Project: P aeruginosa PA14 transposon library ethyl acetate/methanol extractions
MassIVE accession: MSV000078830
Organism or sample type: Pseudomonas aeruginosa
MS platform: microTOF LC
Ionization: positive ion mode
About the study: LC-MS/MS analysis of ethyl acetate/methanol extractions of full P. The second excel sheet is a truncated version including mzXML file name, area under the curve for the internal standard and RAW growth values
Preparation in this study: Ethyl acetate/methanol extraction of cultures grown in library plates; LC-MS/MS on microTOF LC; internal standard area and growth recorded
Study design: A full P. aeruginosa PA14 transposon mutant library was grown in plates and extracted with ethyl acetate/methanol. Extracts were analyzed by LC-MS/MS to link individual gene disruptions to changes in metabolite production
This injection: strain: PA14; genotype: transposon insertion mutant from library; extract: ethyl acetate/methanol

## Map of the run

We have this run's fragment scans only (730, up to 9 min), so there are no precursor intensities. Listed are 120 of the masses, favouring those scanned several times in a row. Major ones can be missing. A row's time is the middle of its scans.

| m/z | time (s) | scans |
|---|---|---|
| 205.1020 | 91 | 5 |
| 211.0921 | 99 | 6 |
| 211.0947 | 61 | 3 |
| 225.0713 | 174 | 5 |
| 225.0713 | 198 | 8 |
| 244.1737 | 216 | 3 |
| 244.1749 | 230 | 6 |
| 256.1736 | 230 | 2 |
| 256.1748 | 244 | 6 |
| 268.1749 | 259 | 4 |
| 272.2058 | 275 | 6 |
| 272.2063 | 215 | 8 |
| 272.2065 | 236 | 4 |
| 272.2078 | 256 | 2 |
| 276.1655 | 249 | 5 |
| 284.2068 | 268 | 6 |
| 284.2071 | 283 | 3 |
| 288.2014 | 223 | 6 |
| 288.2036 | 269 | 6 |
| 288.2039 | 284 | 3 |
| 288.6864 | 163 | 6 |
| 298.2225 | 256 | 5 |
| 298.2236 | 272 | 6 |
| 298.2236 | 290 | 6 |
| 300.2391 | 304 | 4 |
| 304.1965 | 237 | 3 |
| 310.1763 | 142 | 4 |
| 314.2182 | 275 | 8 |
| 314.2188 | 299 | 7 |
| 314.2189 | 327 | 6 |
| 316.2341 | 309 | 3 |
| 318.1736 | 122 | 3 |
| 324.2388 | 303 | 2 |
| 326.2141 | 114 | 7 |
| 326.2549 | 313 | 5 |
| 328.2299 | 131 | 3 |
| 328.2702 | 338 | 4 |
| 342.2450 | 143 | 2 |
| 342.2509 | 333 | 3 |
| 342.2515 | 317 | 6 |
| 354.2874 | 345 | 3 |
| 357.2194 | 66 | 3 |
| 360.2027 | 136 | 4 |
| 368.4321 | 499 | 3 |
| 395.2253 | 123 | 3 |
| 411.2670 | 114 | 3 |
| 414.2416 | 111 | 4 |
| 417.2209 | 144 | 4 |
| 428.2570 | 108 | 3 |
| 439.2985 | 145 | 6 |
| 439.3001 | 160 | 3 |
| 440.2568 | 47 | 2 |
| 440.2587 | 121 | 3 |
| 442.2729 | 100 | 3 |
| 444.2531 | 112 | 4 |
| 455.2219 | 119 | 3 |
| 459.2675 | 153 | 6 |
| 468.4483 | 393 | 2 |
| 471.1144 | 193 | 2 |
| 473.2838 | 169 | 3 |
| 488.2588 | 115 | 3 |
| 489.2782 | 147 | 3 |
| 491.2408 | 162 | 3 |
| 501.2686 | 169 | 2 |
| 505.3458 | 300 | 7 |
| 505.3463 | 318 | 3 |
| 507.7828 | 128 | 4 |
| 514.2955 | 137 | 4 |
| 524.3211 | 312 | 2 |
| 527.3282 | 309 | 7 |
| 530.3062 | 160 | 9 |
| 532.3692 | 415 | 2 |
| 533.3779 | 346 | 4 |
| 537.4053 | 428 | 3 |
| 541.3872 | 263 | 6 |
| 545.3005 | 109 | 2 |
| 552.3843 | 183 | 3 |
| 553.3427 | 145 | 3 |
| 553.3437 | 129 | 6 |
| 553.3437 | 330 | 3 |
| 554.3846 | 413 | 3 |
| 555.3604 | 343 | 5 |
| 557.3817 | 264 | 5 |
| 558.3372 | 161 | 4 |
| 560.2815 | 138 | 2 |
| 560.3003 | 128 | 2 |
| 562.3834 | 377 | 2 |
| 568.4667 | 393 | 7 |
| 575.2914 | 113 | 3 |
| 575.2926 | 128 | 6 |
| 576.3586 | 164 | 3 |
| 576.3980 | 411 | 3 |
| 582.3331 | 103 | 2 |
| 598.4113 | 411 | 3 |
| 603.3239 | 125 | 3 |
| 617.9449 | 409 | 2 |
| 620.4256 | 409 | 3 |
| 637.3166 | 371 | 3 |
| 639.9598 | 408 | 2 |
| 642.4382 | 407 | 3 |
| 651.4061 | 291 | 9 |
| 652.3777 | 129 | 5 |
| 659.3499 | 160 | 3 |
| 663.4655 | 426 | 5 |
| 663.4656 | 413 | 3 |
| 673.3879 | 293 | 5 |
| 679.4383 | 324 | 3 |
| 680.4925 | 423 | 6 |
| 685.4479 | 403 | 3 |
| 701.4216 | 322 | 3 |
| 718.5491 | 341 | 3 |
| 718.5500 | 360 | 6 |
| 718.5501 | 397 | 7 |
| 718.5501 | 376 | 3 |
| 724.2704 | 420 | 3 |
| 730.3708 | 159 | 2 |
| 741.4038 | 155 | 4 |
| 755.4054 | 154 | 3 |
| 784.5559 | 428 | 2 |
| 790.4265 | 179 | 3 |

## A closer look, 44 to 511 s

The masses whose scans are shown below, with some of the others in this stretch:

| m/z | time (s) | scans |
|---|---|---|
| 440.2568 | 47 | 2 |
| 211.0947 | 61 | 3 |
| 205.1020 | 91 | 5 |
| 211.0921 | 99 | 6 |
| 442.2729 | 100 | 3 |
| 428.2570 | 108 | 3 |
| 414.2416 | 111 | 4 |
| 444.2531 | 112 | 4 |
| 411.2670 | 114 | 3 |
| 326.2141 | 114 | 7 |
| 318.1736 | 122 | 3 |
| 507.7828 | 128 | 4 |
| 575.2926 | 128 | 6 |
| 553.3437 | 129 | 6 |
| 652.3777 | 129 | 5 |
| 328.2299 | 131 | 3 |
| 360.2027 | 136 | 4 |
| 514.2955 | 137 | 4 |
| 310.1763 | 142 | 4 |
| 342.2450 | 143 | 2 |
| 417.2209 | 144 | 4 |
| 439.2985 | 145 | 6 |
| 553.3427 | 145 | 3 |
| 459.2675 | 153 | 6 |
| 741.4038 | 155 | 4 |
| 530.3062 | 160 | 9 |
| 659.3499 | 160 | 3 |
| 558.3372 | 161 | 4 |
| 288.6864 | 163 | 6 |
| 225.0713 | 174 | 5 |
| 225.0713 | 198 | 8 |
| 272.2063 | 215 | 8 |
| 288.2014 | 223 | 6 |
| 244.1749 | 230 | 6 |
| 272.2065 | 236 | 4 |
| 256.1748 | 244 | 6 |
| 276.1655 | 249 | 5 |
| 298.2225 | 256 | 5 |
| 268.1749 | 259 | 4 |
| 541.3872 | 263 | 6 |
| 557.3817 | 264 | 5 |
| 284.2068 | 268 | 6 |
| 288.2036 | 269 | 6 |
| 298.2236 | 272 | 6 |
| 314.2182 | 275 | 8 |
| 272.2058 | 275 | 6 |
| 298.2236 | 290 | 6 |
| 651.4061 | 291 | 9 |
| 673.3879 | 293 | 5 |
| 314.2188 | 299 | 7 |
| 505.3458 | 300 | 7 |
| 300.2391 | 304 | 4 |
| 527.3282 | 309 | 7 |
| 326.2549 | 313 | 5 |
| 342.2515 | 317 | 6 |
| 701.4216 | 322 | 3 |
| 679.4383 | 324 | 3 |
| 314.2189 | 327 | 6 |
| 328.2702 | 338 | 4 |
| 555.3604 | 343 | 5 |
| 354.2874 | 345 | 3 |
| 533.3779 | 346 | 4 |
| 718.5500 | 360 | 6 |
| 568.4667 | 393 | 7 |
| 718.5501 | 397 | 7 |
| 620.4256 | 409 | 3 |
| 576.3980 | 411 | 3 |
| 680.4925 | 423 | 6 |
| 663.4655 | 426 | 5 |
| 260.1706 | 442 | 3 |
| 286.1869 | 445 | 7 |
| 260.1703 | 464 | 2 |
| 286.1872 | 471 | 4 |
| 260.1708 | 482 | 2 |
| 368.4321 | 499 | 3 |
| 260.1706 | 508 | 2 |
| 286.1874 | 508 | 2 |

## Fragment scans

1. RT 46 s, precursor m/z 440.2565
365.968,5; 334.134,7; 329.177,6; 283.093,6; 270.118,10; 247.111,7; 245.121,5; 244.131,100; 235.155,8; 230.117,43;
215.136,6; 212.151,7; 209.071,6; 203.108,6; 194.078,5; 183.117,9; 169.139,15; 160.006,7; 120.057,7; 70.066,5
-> Ion formula probably C20H34N5O6+. A better scan would help confirm this.
Peak assignments: 283.093: C12H15N2O6+ loss of C8H19N3; 270.118: C10H16N5O4+ loss of C10H18O2; 245.121: C9H17N4O4+ loss of C11H17NO2; 230.117: C14H16NO2+; 212.151: C9H18N5O+; 209.071: C13H9N2O+; 203.108: C13H15O2+; 194.078: C5H12N3O5+; 183.117: C14H15+; 70.066: C4H8N+
Chance of each structure for C20H33N5O6 [M+H]+: CC(C)C(NC(=O)C1CCCN1)C(=O)N1CCCC1C(=O)NC(CCC(N)=O)C(=O)O (in silico), p=0.13; other, p=0.87

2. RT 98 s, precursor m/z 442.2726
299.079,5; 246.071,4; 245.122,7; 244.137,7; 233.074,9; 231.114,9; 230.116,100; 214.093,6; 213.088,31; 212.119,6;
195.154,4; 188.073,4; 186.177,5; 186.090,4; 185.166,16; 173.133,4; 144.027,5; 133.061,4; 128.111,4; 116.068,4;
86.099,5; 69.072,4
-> Ion formula probably C25H36N3O4+. The call may need more than this one scan.
Peak assignments: 233.074: C15H9N2O+; 213.088: C9H13N2O4+; 186.090: C12H12NO+; 185.166: C10H21N2O+; 173.133: C13H17+; 133.061: C4H9N2O3+

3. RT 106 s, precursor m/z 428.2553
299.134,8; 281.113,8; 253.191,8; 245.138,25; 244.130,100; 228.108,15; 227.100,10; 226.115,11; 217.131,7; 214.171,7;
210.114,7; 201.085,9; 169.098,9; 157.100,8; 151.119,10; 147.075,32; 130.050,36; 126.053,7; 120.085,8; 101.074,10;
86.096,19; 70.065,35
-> Likely formula C19H33N5O6 ([M+H]+, ion C19H34N5O6+). Likely class: Polypeptides. A better scan would help confirm this.
Peak assignments: 299.134: C12H19N4O5+ loss of C7H15NO; 281.113: C13H17N2O5+ loss of C6H17N3O; 253.191: C14H25N2O2+ loss of C5H9N3O4; 245.138: C12H21O5+ loss of C7H13N5O; 244.130: C10H18N3O4+ loss of C9H16N2O2; 228.108: C8H14N5O3+; 226.115: C5H16N5O5+; 210.114: C11H16NO3+; 169.098: C8H13N2O2+; 157.100: C12H13+; 151.119: C4H15N4O2+; 130.050: C5H8NO3+; 86.096: C5H12N+; 70.065: C4H8N+
Chance of each structure for C19H33N5O6 [M+H]+: CCC(C)C(NC(=O)C(C)N)C(=O)N1CCCC1C(=O)NC(CCC(N)=O)C(=O)O (in silico), p=0.11; CC(C)CC(NC(=O)C(C)N)C(=O)N1CCCC1C(=O)NC(CCC(N)=O)C(=O)O (in silico), p=0.07; other, p=0.82

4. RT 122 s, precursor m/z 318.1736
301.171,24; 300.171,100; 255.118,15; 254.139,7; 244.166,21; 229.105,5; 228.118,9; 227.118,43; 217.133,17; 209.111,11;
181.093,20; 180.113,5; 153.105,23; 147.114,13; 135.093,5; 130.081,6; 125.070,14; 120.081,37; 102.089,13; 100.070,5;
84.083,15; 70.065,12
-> Ion formula probably C18H24NO4+. A better scan would help confirm this. Some main peaks are unassigned, so the spectrum may be mixed.

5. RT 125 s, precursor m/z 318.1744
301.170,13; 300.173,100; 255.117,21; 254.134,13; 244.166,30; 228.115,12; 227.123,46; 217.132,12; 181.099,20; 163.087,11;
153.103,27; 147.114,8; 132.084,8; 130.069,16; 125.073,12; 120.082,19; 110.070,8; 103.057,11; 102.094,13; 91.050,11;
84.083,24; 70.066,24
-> Ion formula probably C18H24NO4+. A better scan would help confirm this. Some main peaks are unassigned, so the spectrum may be mixed.

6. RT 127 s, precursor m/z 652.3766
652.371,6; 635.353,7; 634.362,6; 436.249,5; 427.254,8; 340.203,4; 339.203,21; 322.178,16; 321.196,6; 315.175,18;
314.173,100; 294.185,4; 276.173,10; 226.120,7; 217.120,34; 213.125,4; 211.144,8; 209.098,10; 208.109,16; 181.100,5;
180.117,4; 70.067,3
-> Likely formula C30H49N7O9 ([M+H]+, ion C30H50N7O9+). Likely class: Polypeptides.
Peak assignments: 652.371: C30H50N7O9+ precursor; 634.362: C30H48N7O8+ loss of H2O; 321.196: C21H25N2O+; 211.144: C11H19N2O2+; 208.109: C10H14N3O2+; 181.100: C14H13+
Chance of each structure for C30H49N7O9 [M+H]+: CC(C)CC(NC(=O)C1CCCN1C(=O)C(N)CCC(N)=O)C(=O)N1CCCC1C(=O)N1CCCC1C(=O)NC(C(=O)O)C(C)O (in silico), p=0.13; other, p=0.87

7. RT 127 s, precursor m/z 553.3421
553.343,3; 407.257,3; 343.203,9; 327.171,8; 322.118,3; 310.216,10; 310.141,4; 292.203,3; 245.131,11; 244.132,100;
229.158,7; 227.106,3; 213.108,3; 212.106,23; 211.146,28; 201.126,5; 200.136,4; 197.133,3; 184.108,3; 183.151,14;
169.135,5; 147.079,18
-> [M+H]+ of C26H44N6O7; a weak lead is CC(C)CC(N)C(=O)N1CCCC1C(=O)NC(C(=O)N1CCCC1C(=O)NC(CCC(N)=O)C(=O)O)C(C)C or something close to it.
Peak assignments: 310.216: C21H28NO+; 245.131: C19H17+; 244.132: C15H18NO2+; 229.158: C16H21O+; 201.126: C14H17O+; 183.151: C10H19N2O+; 169.135: C9H17N2O+

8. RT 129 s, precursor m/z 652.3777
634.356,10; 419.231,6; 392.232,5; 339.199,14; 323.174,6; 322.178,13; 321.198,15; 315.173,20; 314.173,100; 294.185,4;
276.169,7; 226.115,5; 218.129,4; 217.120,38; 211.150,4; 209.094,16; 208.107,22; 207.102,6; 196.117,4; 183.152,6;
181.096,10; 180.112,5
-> Likely formula C30H49N7O9 ([M+H]+, ion C30H50N7O9+). Likely class: Polypeptides.
Peak assignments: 634.356: C30H48N7O8+ loss of H2O; 321.198: C21H25N2O+; 226.115: C5H16N5O5+; 207.102: C12H15O3+; 181.096: C9H13N2O2+; 180.112: C9H14N3O+
Chance of each structure for C30H49N7O9 [M+H]+: CC(C)CC(NC(=O)C1CCCN1C(=O)C(N)CCC(N)=O)C(=O)N1CCCC1C(=O)N1CCCC1C(=O)NC(C(=O)O)C(C)O (in silico), p=0.13; other, p=0.87

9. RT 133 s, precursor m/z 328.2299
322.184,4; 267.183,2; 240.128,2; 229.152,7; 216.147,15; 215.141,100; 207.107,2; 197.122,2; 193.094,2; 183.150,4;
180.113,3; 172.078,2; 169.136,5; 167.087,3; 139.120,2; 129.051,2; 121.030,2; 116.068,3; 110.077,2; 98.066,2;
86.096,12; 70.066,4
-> Ion formula probably C21H30NO2+. The call may need more than this one scan.
Peak assignments: 215.141: C15H19O+ loss of C6H11NO; 86.096: C5H12N+; 70.066: C4H8N+
Chance of each structure for C21H29NO2 [M+H]+: 1-hydroxy-3-methyl-2-[(E)-undec-2-enyl]quinolin-4-one, CCCCCCCCC=CCc1c(C)c(=O)c2ccccc2n1O, p=0.06; CCCCCCC=CCCCCc1cc(O)c2ccccc2[n+]1[O-] (in silico), p=0.06; other, p=0.88

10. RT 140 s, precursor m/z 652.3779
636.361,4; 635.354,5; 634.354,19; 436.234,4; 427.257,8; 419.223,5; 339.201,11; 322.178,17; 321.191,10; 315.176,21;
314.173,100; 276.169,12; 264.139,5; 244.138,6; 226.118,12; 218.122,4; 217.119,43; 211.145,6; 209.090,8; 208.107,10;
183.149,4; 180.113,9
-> Likely formula C30H49N7O9 ([M+H]+, ion C30H50N7O9+). Likely class: Polypeptides.
Peak assignments: 634.354: C30H48N7O8+ loss of H2O; 226.118: C10H16N3O3+; 211.145: C11H19N2O2+; 208.107: C10H14N3O2+; 183.149: C10H19N2O+; 180.113: C9H14N3O+
Chance of each structure for C30H49N7O9 [M+H]+: CC(C)CC(NC(=O)C1CCCN1C(=O)C(N)CCC(N)=O)C(=O)N1CCCC1C(=O)N1CCCC1C(=O)NC(C(=O)O)C(C)O (in silico), p=0.13; other, p=0.87

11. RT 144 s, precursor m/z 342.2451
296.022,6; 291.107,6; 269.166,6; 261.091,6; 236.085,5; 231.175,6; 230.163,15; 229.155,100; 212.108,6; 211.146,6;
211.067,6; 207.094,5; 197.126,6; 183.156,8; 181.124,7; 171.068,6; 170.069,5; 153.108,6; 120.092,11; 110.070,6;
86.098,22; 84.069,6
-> Ion formula probably C22H32NO2+. A better scan would help confirm this. Some main peaks are unassigned, so the spectrum may be mixed.

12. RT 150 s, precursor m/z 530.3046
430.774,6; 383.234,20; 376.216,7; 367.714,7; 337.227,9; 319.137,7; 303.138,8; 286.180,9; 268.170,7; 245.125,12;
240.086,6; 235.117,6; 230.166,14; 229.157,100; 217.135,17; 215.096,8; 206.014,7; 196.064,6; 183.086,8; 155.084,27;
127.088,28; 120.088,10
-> [M+H]+ of C27H39N5O6; a weak lead is CCC(C)C(NC(=O)C1CCCN1C(=O)CNC(=O)C1CCCN1C(=O)C(N)Cc1ccccc1)C(=O)O or something close to it. A better scan would help confirm this.
Peak assignments: 383.234: C23H31N2O3+ loss of C4H9N3O3; 319.137: C15H19N4O4+; 286.180: C18H24NO2+; 268.170: C18H22NO+; 245.125: C9H17N4O4+; 230.166: C14H20N3+; 217.135: C13H17N2O+; 155.084: C12H11+; 127.088: C6H11N2O+
Chance of each structure for C27H39N5O6 [M+H]+: CCC(C)C(NC(=O)C1CCCN1C(=O)CNC(=O)C1CCCN1C(=O)C(N)Cc1ccccc1)C(=O)O, p=0.29; CC(C)CC(NC(=O)C1CCCN1C(=O)CNC(=O)C1CCCN1C(=O)C(N)Cc1ccccc1)C(=O)O (in silico), p=0.07; CCC(C)C(NC(=O)C1CCCN1C(=O)C(Cc1ccccc1)NC(=O)C1CCCN1C(=O)CN)C(=O)O, p=0.03; other, p=0.61

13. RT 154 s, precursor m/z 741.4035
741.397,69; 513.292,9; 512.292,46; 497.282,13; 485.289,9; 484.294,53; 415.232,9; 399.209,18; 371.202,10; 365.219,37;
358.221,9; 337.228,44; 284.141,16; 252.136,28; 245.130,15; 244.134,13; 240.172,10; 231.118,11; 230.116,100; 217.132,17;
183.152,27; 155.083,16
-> [M+H]+ of C36H52N8O9; a weak lead is CCC(C)C(NC(=O)C1CCCN1C(=O)CNC(=O)C1CCCN1C(=O)C(N)Cc1ccccc1)C(=O)N1CCCC1C(=O)NC(CC(N)=O)C(=O)O or something close to it. A better scan would help confirm this.
Peak assignments: 741.397: C36H53N8O9+ precursor; 155.083: C7H11N2O2+

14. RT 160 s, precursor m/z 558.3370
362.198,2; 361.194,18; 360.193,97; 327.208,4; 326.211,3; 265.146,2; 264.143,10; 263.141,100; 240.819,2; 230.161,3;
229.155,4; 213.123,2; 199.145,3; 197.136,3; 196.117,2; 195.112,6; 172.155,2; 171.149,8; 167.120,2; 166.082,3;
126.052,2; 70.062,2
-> Ion formula probably C28H44N7O5+. This ion alone may not settle the call.
Peak assignments: 360.193: C19H26N3O4+ loss of C9H18N4O; 229.155: C11H21N2O3+; 195.112: C10H15N2O2+; 171.149: C9H19N2O+

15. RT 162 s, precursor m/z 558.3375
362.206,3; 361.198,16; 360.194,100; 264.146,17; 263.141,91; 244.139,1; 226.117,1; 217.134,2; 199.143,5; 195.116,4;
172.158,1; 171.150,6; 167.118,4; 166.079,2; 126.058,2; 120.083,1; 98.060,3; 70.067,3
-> Ion formula probably C28H44N7O5+. This ion alone may not settle the call.
Peak assignments: 360.194: C19H26N3O4+ loss of C9H18N4O; 195.116: C15H15+; 171.150: C9H19N2O+

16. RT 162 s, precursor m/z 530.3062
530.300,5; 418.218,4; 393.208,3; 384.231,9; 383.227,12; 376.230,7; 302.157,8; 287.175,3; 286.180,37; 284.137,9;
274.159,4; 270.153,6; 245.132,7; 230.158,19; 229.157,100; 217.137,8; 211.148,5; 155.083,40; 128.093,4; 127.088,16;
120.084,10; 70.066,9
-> [M+H]+ of C27H39N5O6; a weak lead is CCC(C)C(NC(=O)C1CCCN1C(=O)CNC(=O)C1CCCN1C(=O)C(N)Cc1ccccc1)C(=O)O or something close to it. Likely class: Polypeptides.
Peak assignments: 530.300: C27H40N5O6+ precursor; 418.218: C23H32NO6+ loss of C4H8N4; 302.157: C14H24NO6+; 286.180: C18H24NO2+; 245.132: C19H17+; 211.148: C16H19+; 155.083: C7H11N2O2+; 127.088: C6H11N2O+; 70.066: C4H8N+
Chance of each structure for C27H39N5O6 [M+H]+: CCC(C)C(NC(=O)C1CCCN1C(=O)CNC(=O)C1CCCN1C(=O)C(N)Cc1ccccc1)C(=O)O, p=0.36; CC(C)CC(NC(=O)C1CCCN1C(=O)CNC(=O)C1CCCN1C(=O)C(N)Cc1ccccc1)C(=O)O (in silico), p=0.08; CCC(C)C(NC(=O)C1CCCN1C(=O)C(Cc1ccccc1)NC(=O)C1CCCN1C(=O)CN)C(=O)O, p=0.04; other, p=0.52

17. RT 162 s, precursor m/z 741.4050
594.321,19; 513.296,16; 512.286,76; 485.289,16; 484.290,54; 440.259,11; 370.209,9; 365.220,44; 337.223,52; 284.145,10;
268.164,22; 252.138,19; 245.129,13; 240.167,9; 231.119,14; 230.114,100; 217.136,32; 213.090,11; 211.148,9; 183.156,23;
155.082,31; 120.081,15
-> [M+H]+ of C36H52N8O9; a weak lead is CCC(C)C(NC(=O)C1CCCN1C(=O)CNC(=O)C1CCCN1C(=O)C(N)Cc1ccccc1)C(=O)N1CCCC1C(=O)NC(CC(N)=O)C(=O)O or something close to it.
Peak assignments: 252.138: C17H18NO+; 240.167: C7H22N5O4+; 211.148: C16H19+; 155.082: C7H11N2O2+; 120.081: C8H10N+

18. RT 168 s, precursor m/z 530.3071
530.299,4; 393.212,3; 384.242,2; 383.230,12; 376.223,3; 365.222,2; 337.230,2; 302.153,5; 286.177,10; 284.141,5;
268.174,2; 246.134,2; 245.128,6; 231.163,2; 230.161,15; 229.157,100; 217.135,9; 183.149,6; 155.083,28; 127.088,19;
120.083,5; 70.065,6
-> [M+H]+ of C27H39N5O6; a weak lead is CCC(C)C(NC(=O)C1CCCN1C(=O)CNC(=O)C1CCCN1C(=O)C(N)Cc1ccccc1)C(=O)O or something close to it. Likely class: Polypeptides.
Peak assignments: 530.299: C27H40N5O6+ precursor; 302.153: C16H20N3O3+; 245.128: C14H17N2O2+; 217.135: C13H17N2O+; 183.149: C10H19N2O+; 155.083: C7H11N2O2+; 127.088: C6H11N2O+; 120.083: C8H10N+; 70.065: C4H8N+
Chance of each structure for C27H39N5O6 [M+H]+: CCC(C)C(NC(=O)C1CCCN1C(=O)CNC(=O)C1CCCN1C(=O)C(N)Cc1ccccc1)C(=O)O, p=0.36; CC(C)CC(NC(=O)C1CCCN1C(=O)CNC(=O)C1CCCN1C(=O)C(N)Cc1ccccc1)C(=O)O (in silico), p=0.08; CCC(C)C(NC(=O)C1CCCN1C(=O)C(Cc1ccccc1)NC(=O)C1CCCN1C(=O)CN)C(=O)O, p=0.04; other, p=0.52

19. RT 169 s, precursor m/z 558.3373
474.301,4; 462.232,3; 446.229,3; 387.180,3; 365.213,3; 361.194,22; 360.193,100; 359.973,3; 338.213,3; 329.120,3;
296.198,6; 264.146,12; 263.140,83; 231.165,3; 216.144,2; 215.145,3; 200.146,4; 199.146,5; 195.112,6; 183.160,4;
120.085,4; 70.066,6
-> Ion formula probably C28H44N7O5+. This ion alone may not settle the call.
Peak assignments: 360.193: C19H26N3O4+ loss of C9H18N4O; 263.140: C14H19N2O3+; 195.112: C10H15N2O2+; 70.066: C4H8N+

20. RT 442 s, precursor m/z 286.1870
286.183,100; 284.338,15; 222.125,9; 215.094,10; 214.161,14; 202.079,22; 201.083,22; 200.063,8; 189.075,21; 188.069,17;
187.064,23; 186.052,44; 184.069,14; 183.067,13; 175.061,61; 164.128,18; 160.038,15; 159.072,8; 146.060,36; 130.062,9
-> Probably not a sample metabolite as such: calcium adduct ion, CaC17H28N+. A better scan would help confirm this.

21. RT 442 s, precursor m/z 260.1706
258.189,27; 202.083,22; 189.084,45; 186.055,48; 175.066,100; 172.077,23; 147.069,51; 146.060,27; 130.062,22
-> Probably not a sample metabolite as such: calcium adduct ion, CaC15H26N+.

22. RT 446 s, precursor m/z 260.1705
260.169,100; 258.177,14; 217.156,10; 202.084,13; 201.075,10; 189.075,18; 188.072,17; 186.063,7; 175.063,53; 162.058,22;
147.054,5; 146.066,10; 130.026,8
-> Probably not a sample metabolite as such: calcium adduct ion, CaC15H26N+. A better scan would help confirm this.

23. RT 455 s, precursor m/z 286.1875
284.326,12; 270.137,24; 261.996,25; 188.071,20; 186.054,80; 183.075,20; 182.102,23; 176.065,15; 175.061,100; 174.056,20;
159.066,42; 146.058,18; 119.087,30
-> Probably not a sample metabolite as such: calcium adduct ion, CaC17H28N+. A better scan would help confirm this.

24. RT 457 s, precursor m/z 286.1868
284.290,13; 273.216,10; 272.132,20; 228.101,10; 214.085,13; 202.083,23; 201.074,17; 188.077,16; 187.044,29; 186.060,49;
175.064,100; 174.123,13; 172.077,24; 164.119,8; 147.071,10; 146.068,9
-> Probably not a sample metabolite as such: calcium adduct ion, CaC17H28N+. A better scan would help confirm this.

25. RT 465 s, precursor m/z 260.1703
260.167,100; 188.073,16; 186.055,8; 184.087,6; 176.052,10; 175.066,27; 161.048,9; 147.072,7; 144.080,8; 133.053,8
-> Probably not a sample metabolite as such: calcium adduct ion, CaC15H26N+. A better scan would help confirm this.

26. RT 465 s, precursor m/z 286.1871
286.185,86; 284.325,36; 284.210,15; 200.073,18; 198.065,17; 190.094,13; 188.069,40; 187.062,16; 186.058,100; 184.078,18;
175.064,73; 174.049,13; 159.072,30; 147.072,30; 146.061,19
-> Probably not a sample metabolite as such: calcium adduct ion, CaC17H28N+. A better scan would help confirm this.

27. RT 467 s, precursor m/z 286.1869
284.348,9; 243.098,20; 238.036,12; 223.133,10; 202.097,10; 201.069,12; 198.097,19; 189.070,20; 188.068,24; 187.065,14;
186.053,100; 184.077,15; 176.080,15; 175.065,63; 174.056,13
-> Probably not a sample metabolite as such: calcium adduct ion, CaC17H28N+. A better scan would help confirm this.

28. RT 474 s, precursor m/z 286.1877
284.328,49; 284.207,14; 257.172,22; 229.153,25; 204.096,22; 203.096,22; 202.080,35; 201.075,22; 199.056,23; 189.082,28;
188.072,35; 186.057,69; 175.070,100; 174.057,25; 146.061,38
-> Probably not a sample metabolite as such: calcium adduct ion, CaC17H28N+. A better scan would help confirm this.

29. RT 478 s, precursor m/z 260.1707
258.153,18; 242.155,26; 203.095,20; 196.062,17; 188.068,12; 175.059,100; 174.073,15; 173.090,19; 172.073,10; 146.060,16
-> Probably not a sample metabolite as such: calcium adduct ion, CaC15H26N+. A better scan would help confirm this.

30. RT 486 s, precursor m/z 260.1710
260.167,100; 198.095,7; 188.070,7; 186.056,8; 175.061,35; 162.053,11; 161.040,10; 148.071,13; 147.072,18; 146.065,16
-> Probably not a sample metabolite as such: calcium adduct ion, CaC15H26N+. A better scan would help confirm this.

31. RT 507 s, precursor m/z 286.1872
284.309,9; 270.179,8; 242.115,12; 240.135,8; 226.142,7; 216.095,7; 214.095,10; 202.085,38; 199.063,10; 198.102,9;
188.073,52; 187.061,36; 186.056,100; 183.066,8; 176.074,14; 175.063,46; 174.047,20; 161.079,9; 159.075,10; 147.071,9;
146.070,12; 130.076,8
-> Probably not a sample metabolite as such: calcium adduct ion, CaC17H28N+.

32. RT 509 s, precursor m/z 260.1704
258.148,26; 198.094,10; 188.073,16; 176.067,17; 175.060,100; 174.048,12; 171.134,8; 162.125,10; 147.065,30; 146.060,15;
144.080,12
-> Probably not a sample metabolite as such: calcium adduct ion, CaC15H26N+. A better scan would help confirm this.

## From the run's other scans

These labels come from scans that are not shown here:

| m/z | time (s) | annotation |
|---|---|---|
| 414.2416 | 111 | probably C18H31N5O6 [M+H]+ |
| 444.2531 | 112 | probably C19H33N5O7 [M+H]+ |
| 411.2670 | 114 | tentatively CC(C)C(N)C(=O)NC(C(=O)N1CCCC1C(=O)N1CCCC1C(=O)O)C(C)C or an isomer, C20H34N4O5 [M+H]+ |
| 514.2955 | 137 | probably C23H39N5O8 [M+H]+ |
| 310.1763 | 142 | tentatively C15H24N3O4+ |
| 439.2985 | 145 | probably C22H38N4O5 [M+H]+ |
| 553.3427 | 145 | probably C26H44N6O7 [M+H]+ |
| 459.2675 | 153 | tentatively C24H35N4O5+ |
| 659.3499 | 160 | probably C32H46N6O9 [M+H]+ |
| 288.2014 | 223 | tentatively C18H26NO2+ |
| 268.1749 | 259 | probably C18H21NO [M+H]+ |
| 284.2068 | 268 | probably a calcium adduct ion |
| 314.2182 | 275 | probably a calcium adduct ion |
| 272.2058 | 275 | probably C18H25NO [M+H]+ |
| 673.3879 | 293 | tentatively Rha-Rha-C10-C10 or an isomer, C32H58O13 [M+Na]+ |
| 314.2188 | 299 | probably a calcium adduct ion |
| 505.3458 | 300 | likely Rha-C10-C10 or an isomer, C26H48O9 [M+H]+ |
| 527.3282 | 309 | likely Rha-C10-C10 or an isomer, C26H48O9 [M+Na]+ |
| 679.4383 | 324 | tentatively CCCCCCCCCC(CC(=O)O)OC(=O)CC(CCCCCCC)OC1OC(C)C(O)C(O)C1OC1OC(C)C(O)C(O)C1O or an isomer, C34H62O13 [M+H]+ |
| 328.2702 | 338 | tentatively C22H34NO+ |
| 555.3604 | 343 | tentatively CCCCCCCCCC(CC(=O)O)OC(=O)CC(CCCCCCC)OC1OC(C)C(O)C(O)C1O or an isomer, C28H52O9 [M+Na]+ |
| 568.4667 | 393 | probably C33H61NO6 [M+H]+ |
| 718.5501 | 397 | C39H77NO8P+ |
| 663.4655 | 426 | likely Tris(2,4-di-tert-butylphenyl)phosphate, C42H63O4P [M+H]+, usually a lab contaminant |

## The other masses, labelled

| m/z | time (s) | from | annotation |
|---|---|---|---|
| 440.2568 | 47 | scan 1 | tentatively C20H34N5O6+ |
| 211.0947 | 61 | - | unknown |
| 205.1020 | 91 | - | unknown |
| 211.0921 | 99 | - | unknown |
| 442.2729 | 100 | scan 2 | tentatively C25H36N3O4+ |
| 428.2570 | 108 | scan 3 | probably C19H33N5O6 [M+H]+ |
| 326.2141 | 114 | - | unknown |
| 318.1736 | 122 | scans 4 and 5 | tentatively C18H24NO4+ (the spectrum may be mixed) |
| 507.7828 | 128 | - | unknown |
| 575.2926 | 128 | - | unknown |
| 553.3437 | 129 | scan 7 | tentatively CC(C)CC(N)C(=O)N1CCCC1C(=O)NC(C(=O)N1CCCC1C(=O)NC(CCC(N)=O)C(=O)O)C(C)C or an isomer, C26H44N6O7 [M+H]+ |
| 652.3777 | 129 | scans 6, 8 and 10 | probably C30H49N7O9 [M+H]+ |
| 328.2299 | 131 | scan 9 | tentatively C21H30NO2+ |
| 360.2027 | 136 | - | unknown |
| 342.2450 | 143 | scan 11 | tentatively C22H32NO2+ (the spectrum may be mixed) |
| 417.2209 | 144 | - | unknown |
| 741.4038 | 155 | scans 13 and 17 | tentatively CCC(C)C(NC(=O)C1CCCN1C(=O)CNC(=O)C1CCCN1C(=O)C(N)Cc1ccccc1)C(=O)N1CCCC1C(=O)NC(CC(N)=O)C(=O)O or an isomer, C36H52N8O9 [M+H]+ |
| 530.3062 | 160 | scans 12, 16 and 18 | tentatively CCC(C)C(NC(=O)C1CCCN1C(=O)CNC(=O)C1CCCN1C(=O)C(N)Cc1ccccc1)C(=O)O or an isomer, C27H39N5O6 [M+H]+ |
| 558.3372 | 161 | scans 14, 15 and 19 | tentatively C28H44N7O5+ |
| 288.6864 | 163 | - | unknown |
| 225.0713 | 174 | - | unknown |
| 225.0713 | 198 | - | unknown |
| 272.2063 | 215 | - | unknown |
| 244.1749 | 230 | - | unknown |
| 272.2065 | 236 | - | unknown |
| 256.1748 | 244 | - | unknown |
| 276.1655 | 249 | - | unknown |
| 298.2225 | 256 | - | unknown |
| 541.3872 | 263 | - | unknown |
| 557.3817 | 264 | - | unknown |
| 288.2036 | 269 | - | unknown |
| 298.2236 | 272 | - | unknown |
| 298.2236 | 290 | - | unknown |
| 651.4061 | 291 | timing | probably [M+H]+ of the molecule that gives 673.3879 (tentatively Rha-Rha-C10-C10 or an isomer) |
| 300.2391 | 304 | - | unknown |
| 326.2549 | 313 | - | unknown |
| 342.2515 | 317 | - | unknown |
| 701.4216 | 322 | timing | probably [M+Na]+ of the molecule that gives 679.4383 (C34H62O13) |
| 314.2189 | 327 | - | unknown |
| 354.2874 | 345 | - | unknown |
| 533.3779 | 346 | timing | probably [M+H]+ of the molecule that gives 555.3604 (C28H52O9) |
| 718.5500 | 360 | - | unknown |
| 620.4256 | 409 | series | likely an ethoxylated polymer, one of a series 44.026 Da apart in neutral mass |
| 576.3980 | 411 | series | likely an ethoxylated polymer, one of a series 44.026 Da apart in neutral mass |
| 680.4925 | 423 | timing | probably [M+NH4]+ of the molecule that gives 663.4655 (likely Tris(2,4-di-tert-butylphenyl)phosphate), usually a lab contaminant |
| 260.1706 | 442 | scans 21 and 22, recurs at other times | probably a calcium adduct ion (perhaps background, or a peak's tail) |
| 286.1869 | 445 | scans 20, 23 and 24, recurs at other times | probably a calcium adduct ion (perhaps background, or a peak's tail) |
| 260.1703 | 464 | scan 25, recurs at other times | probably a calcium adduct ion (perhaps background, or a peak's tail) |
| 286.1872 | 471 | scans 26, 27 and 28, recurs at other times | probably a calcium adduct ion (perhaps background, or a peak's tail) |
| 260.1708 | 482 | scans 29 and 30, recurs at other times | probably a calcium adduct ion (perhaps background, or a peak's tail) |
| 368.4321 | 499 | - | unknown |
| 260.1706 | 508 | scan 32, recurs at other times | probably a calcium adduct ion (perhaps background, or a peak's tail) |
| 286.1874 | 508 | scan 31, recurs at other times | probably a calcium adduct ion (perhaps background, or a peak's tail) |

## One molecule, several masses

- At 293 s, 2 masses probably come from one molecule, tentatively Rha-Rha-C10-C10 or an isomer (C32H58O13): 673.3879 [M+Na]+ and 651.4061 [M+H]+.
- At 324 s, 2 masses probably come from one molecule, tentatively CCCCCCCCCC(CC(=O)O)OC(=O)CC(CCCCCCC)OC1OC(C)C(O)C(O)C1OC1OC(C)C(O)C(O)C1O or an isomer (C34H62O13): 679.4383 [M+H]+ and 701.4216 [M+Na]+.
- At 343 s, 2 masses probably come from one molecule, tentatively CCCCCCCCCC(CC(=O)O)OC(=O)CC(CCCCCCC)OC1OC(C)C(O)C(O)C1O or an isomer (C28H52O9): 555.3604 [M+Na]+ and 533.3779 [M+H]+.
- At 426 s, 2 masses probably come from one molecule, likely Tris(2,4-di-tert-butylphenyl)phosphate (C42H63O4P), usually a lab contaminant: 663.4655 [M+H]+ and 680.4925 [M+NH4]+.